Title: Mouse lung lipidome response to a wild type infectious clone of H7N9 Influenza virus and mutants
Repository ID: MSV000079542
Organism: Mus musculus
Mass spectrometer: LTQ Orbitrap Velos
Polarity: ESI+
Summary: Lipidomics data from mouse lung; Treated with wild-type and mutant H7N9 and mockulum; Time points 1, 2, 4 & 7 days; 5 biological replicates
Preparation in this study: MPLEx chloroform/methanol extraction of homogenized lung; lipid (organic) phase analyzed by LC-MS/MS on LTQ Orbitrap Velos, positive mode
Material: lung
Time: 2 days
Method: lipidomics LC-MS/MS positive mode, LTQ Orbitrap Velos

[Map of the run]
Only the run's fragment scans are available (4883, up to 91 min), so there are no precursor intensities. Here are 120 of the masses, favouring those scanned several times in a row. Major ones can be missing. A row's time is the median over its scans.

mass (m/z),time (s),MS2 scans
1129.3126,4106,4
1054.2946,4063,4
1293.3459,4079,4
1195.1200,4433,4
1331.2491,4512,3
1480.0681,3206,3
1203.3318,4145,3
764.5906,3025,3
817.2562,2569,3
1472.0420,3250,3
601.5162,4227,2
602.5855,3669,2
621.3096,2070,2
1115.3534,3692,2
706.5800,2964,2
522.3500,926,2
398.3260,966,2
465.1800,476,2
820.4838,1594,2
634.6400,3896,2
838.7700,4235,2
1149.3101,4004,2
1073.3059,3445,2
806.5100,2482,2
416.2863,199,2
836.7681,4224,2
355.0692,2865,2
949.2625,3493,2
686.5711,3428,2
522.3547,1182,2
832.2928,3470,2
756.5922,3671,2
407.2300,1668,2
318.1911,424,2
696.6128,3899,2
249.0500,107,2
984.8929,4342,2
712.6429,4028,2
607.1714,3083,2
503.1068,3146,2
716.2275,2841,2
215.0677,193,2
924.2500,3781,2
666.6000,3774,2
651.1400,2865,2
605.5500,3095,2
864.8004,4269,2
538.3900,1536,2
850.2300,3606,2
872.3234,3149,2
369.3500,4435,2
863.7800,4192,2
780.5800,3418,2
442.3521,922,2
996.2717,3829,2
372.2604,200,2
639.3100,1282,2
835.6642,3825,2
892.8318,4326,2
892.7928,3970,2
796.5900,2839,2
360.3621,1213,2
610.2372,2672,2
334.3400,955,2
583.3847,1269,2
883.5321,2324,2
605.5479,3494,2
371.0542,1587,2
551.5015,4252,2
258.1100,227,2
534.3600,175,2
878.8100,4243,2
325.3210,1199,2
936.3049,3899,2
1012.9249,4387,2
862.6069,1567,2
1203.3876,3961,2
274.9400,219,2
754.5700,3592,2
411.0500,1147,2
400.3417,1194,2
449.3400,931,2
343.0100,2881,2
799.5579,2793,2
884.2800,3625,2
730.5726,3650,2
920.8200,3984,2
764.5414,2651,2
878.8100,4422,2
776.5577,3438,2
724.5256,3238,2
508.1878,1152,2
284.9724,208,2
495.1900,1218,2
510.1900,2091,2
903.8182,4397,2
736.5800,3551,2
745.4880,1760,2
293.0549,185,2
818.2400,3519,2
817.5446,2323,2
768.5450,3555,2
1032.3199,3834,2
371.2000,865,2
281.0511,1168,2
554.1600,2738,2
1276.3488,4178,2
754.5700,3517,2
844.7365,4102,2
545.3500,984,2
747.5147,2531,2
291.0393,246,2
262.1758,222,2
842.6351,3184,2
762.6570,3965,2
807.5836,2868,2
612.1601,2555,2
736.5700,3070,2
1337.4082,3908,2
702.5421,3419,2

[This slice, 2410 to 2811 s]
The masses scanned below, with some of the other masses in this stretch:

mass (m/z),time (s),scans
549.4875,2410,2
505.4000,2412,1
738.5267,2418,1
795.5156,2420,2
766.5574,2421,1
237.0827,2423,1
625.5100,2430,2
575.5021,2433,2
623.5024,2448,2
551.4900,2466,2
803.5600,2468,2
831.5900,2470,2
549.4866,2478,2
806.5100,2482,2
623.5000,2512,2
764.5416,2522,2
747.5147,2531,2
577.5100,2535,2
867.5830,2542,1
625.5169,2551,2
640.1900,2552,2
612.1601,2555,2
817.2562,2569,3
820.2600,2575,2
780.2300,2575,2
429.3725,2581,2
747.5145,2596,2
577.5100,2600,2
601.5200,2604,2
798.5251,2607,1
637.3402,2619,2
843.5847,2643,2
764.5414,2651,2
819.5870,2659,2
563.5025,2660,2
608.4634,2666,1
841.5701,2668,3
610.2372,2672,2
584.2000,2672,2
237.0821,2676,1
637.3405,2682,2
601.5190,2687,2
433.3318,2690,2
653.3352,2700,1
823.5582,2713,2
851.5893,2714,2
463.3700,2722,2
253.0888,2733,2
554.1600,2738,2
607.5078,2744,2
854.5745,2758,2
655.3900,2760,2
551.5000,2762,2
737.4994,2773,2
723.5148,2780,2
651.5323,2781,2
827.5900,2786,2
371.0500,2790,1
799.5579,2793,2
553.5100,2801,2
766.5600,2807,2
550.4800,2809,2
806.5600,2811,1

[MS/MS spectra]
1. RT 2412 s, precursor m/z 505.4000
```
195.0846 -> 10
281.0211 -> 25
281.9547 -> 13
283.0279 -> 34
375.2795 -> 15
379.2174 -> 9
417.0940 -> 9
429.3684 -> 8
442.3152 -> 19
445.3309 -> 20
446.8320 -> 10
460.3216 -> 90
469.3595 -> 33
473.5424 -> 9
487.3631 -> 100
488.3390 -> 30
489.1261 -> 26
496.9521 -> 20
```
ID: Tentative composition C30H53N2O4+. A better scan would help confirm this.

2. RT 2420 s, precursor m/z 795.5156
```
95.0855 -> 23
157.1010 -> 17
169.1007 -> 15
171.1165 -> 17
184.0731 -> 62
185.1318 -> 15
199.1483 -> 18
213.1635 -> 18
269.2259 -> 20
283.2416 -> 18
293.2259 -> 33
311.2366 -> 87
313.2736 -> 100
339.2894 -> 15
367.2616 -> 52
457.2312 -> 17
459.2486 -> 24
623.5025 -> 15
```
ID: Low-mass fragments fit 171.1165 C13H15+, 169.1007 C13H13+, 157.1010 C12H13+, 95.0855 C7H11+. No formula scored well. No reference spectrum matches.

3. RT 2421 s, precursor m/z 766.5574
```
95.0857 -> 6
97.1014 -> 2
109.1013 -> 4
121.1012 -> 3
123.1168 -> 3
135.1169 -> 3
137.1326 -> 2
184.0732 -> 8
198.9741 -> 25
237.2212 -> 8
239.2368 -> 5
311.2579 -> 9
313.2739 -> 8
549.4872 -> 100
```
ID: Tentative composition C40H81NO10P+.
Fragment ions:
  549.4872 C35H65O4+
  313.2739 C19H37O3+
  311.2579 C19H35O3+
  239.2368 C16H31O+
  237.2212 C16H29O+
  184.0732 C5H15NO4P+
  109.1013 C8H13+
  95.0857 C7H11+

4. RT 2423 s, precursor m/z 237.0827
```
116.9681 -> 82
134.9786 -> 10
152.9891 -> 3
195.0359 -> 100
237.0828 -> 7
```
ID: Likely inorganic or metal-containing ion.

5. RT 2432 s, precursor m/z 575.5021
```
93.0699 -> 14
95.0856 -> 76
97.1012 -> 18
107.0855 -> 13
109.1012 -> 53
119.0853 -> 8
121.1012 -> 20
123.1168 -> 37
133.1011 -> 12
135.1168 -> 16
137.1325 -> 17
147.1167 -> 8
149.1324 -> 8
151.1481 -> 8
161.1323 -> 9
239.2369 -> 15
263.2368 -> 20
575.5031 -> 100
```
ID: The ion is C37H67O4+. Likely class: Glycerolipids.
Fragment ions:
  575.5031 C37H67O4+ precursor
  263.2368 C18H31O+
  239.2369 C16H31O+
  161.1323 C12H17+
  151.1481 C11H19+
  149.1324 C11H17+
  147.1167 C11H15+
  137.1325 C10H17+
  135.1168 C10H15+
  133.1011 C10H13+
  123.1168 C9H15+
  121.1012 C9H13+
  119.0853 C9H11+
  109.1012 C8H13+
  107.0855 C8H11+
  97.1012 C7H13+
  95.0856 C7H11+
  93.0699 C7H9+

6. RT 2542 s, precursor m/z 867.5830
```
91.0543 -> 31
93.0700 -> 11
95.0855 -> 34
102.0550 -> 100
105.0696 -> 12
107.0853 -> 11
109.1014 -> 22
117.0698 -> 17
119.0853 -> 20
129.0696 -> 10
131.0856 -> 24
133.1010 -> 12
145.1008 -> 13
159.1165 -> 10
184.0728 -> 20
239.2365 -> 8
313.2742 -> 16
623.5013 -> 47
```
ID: Likely the lipid PS 41:6 (C47H80NO10P, [M+NH4]+).
Fragment ions:
  313.2742 C19H37O3+
  239.2365 C16H31O+
  184.0728 C5H15NO4P+
  159.1165 C12H15+
  145.1008 C11H13+
  133.1010 C10H13+
  131.0856 C10H11+
  129.0696 C10H9+
  119.0853 C9H11+
  117.0698 C9H9+
  109.1014 C8H13+
  107.0853 C8H11+
  105.0696 C8H9+
  102.0550 C4H8NO2+
  95.0855 C7H11+
  93.0700 C7H9+
  91.0543 C7H7+

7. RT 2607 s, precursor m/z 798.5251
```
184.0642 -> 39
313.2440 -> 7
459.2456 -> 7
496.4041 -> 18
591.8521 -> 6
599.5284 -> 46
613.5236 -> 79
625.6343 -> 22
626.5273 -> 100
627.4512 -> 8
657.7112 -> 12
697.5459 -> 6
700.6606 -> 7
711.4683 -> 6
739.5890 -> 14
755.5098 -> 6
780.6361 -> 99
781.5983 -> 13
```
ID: Level 3: PS 37:4 | C43H76NO10P | [M+H]+.
Fragment ions:
  626.5273 C37H73NO4P+
  599.5284 C39H69NO3+•

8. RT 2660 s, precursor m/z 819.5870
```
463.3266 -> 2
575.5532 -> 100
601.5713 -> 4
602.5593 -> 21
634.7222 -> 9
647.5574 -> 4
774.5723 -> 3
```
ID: Likely the lipid PS 37:2 (C43H80NO10P, [M+NH4]+). A better scan would help confirm this.
Fragment ions:
  647.5574 C36H75N2O7+

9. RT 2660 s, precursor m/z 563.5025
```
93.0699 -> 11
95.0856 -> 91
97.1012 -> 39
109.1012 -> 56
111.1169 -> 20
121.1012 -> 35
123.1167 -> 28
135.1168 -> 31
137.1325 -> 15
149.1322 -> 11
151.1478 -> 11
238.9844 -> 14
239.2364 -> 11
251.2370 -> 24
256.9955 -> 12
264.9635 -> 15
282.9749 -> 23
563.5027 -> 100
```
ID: Tentative composition C36H67O4+.
Fragment ions:
  563.5027 C36H67O4+ precursor
  251.2370 C17H31O+
  239.2364 C16H31O+
  151.1478 C11H19+
  149.1322 C11H17+
  137.1325 C10H17+
  135.1168 C10H15+
  123.1167 C9H15+
  121.1012 C9H13+
  111.1169 C8H15+
  109.1012 C8H13+
  97.1012 C7H13+
  95.0856 C7H11+
  93.0699 C7H9+

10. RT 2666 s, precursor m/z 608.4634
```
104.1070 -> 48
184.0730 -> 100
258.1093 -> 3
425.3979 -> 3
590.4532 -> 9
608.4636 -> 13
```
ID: LPC 24:0, C32H66NO7P, [M+H]+; lysophosphatidylcholine by its class-specific fragments.
Fragment ions:
  608.4636 C32H67NO7P+ precursor
  590.4532 C32H65NO6P+
  184.0730 C5H15NO4P+
  104.1070 C5H14NO+

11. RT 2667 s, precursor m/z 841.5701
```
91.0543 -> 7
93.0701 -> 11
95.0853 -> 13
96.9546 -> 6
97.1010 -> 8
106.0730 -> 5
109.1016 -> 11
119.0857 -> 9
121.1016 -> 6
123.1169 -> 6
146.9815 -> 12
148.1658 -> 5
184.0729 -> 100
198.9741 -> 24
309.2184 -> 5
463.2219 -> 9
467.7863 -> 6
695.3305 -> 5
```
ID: A weak lead: PS 39:5, C45H78NO10P, [M+NH4]+.
Fragment ions:
  463.2219 C20H36N2O8P+
  198.9741 C2H4N2O7P+
  184.0729 C5H15NO4P+
  123.1169 C9H15+
  121.1016 C9H13+
  119.0857 C9H11+
  109.1016 C8H13+
  97.1010 C7H13+
  95.0853 C7H11+
  93.0701 C7H9+
  91.0543 C7H7+

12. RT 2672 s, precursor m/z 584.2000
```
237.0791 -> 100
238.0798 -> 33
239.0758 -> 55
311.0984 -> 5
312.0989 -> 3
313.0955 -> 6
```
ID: Formula candidates: C30H31N3NaO8+, score 0.13. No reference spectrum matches.

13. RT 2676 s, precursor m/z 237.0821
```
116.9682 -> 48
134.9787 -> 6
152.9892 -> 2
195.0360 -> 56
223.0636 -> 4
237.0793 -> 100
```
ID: Likely inorganic or metal-containing ion.

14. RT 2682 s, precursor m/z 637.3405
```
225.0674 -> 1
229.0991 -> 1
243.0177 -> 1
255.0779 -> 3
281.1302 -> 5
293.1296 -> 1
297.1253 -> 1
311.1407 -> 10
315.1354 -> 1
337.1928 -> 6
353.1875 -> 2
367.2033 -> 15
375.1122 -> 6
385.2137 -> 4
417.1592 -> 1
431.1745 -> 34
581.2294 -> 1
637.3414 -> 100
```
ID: Formula candidates: C34H55O7P2+, score 0.44. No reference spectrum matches.

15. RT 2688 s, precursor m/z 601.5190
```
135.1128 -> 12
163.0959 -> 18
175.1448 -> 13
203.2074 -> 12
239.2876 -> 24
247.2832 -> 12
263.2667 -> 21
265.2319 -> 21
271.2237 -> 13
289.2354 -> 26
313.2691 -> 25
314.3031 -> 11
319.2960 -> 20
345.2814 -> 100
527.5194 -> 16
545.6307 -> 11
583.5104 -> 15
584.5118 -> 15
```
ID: The ion is C39H69O4+. A better scan would help confirm this.

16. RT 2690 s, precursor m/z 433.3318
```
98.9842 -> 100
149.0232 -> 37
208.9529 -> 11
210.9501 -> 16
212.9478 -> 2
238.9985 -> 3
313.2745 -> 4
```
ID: Tentative composition C27H45O4+. Much of the strong signal is not assigned to this ion.

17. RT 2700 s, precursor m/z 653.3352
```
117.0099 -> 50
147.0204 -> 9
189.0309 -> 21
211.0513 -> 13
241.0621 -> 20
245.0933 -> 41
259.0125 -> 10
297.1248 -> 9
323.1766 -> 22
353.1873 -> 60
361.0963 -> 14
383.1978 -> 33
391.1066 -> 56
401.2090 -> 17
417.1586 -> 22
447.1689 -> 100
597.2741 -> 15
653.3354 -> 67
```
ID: Tentative composition C34H55O8P2+.
Fragment ions:
  653.3354 C34H55O8P2+ precursor
  597.2741 C30H47O8P2+
  447.1689 C20H33O7P2+
  417.1586 C19H31O6P2+
  391.1066 C16H25O7P2+
  383.1978 C20H32O5P+
  361.0963 C15H23O6P2+
  353.1873 C19H30O4P+
  323.1766 C18H28O3P+
  297.1248 C15H22O4P+
  259.0125 C6H13O7P2+
  245.0933 C11H18O4P+
  241.0621 C11H14O4P+
  211.0513 C10H12O3P+
  189.0309 C7H10O4P+
  147.0204 C5H8O3P+

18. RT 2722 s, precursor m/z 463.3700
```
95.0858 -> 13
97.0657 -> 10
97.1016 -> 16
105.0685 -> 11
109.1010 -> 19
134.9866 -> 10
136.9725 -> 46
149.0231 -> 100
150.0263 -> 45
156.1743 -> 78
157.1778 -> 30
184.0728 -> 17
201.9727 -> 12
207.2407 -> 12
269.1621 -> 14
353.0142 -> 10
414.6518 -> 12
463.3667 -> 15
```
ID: Low-mass fragments fit 156.1743 C10H22N+, 109.1010 C8H13+, 97.1016 C7H13+, 95.0858 C7H11+. No formula scored well. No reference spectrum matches.

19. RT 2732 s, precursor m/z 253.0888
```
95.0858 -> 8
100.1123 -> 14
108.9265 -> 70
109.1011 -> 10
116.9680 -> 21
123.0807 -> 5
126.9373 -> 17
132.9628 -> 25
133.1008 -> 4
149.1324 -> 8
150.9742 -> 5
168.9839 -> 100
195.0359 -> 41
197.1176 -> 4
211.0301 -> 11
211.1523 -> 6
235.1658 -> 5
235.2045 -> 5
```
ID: Low-mass fragments fit 149.1324 C11H17+, 109.1011 C8H13+, 95.0858 C7H11+. No formula scored well. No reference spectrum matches.

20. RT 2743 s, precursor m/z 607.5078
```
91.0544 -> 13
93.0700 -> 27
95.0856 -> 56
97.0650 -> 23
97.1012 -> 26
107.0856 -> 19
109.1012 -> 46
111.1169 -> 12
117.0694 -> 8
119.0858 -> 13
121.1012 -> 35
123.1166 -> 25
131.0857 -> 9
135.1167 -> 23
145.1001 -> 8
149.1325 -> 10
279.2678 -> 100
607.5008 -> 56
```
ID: Formula candidates: C41H67O3+, score 0.77. The first would be C41H66O3 as [M+H]+. If C41H67O3+: fragments: 279.2678 C19H35O+, 149.1325 C11H17+, 135.1167 C10H15+, 131.0857 C10H11+, 123.1166 C9H15+, 121.1012 C9H13+, 119.0858 C9H11+, 117.0694 C9H9+, 111.1169 C8H15+, 109.1012 C8H13+, 107.0856 C8H11+, 97.1012 C7H13+, 97.0650 C6H9O+, 95.0856 C7H11+, 93.0700 C7H9+, 91.0544 C7H7+. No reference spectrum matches.

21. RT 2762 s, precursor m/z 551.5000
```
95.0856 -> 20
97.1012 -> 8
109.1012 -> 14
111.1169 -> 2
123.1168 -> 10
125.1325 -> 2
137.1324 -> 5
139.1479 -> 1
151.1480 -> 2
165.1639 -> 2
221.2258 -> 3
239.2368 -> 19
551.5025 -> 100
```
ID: The ion is C35H67O4+. Likely class: Glycerolipids.
Fragment ions:
  551.5025 C35H67O4+ precursor
  239.2368 C16H31O+
  221.2258 C16H29+
  165.1639 C12H21+
  151.1480 C11H19+
  137.1324 C10H17+
  125.1325 C9H17+
  123.1168 C9H15+
  111.1169 C8H15+
  109.1012 C8H13+
  97.1012 C7H13+
  95.0856 C7H11+

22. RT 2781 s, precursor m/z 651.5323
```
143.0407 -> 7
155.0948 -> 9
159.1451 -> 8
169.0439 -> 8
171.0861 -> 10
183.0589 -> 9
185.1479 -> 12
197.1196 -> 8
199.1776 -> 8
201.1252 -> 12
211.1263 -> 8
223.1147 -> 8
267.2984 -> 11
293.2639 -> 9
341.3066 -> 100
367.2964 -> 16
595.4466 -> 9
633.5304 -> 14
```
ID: Ion C43H71O4+, likely [M+H-H2O]+ of C43H72O5; structure open. Likely class: Glycerolipids. A better scan would help confirm this.
Fragment ions:
  341.3066 C21H41O3+

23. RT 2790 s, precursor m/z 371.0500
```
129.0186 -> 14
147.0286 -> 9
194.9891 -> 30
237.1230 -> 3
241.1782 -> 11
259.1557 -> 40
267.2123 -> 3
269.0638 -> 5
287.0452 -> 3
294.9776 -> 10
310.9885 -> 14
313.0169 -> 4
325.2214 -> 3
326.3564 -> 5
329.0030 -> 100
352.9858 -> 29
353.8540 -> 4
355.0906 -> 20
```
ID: Losses from the precursor: C3H6 to 329.0030. Low-mass fragments fit 129.0186 C5H5O4+. No formula scored well. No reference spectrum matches.

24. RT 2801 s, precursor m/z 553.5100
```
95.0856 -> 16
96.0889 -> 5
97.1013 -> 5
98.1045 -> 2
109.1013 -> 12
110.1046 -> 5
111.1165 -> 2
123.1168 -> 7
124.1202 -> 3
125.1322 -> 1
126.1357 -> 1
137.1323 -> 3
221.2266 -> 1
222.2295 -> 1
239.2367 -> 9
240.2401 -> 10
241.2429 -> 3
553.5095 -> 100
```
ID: Low-mass fragments fit 137.1323 C10H17+, 125.1322 C9H17+, 123.1168 C9H15+, 111.1165 C8H15+, 109.1013 C8H13+, 97.1013 C7H13+, 95.0856 C7H11+. No formula scored well. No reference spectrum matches.

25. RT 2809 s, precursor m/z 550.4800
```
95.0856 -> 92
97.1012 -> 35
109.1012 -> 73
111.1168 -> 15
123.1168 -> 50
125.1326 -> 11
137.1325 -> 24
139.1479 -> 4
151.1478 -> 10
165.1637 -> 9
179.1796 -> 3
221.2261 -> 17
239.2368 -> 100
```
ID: Formula candidates: C34H64NO4+, score 0.58. If C34H64NO4+: fragment formulas: 239.2368 C16H31O+, 221.2261 C16H29+, 165.1637 C12H21+, 151.1478 C11H19+, 137.1325 C10H17+, 125.1326 C9H17+, 123.1168 C9H15+, 111.1168 C8H15+, 109.1012 C8H13+, 97.1012 C7H13+, 95.0856 C7H11+. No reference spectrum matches.

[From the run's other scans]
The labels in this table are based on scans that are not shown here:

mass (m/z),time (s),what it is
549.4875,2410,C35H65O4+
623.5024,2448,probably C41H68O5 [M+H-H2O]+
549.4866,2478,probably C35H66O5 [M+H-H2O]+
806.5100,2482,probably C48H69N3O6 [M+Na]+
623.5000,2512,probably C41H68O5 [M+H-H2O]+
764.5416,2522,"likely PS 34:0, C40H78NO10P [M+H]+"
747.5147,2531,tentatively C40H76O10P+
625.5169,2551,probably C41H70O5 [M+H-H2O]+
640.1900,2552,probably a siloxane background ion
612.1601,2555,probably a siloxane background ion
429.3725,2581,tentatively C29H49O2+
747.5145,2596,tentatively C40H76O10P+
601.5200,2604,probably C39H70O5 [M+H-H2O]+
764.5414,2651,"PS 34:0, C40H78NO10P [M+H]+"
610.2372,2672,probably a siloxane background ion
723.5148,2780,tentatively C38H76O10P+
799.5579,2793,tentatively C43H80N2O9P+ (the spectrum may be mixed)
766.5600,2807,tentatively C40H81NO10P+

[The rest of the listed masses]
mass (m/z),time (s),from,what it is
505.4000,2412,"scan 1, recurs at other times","tentatively C30H53N2O4+ (perhaps background, or a peak's tail)"
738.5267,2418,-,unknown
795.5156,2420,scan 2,unknown
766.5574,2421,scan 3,tentatively C40H81NO10P+
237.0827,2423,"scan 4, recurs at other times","probably an inorganic or metal-containing ion (perhaps background, or a peak's tail)"
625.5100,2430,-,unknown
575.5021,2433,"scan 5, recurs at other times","C37H67O4+ (perhaps background, or a peak's tail)"
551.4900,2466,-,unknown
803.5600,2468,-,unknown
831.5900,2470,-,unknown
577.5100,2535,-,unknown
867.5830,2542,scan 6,"likely PS 41:6, C47H80NO10P [M+NH4]+"
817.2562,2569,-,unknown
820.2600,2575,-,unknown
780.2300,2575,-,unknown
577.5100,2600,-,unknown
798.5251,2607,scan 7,"PS 37:4, C43H76NO10P [M+H]+"
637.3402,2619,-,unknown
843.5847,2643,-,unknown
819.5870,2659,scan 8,"likely PS 37:2, C43H80NO10P [M+NH4]+"
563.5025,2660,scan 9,tentatively C36H67O4+
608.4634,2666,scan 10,"LPC 24:0, C32H66NO7P [M+H]+"
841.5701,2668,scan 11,"tentatively PS 39:5, C45H78NO10P [M+NH4]+"
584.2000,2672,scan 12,unknown
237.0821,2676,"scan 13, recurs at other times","probably an inorganic or metal-containing ion (perhaps background, or a peak's tail)"
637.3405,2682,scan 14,unknown
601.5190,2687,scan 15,probably C39H69O4+
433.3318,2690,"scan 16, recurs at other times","tentatively C27H45O4+ (the spectrum may be mixed) (perhaps background, or a peak's tail)"
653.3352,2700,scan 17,tentatively C34H55O8P2+
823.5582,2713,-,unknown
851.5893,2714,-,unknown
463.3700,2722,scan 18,unknown
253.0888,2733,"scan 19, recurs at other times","unknown (perhaps background, or a peak's tail)"
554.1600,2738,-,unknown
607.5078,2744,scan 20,unknown
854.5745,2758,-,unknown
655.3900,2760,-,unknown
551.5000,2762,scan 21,C35H67O4+
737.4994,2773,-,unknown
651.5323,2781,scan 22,probably C43H72O5 [M+H-H2O]+
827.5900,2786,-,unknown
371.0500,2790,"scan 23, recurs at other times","unknown (perhaps background, or a peak's tail)"
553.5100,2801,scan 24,unknown
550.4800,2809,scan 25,unknown
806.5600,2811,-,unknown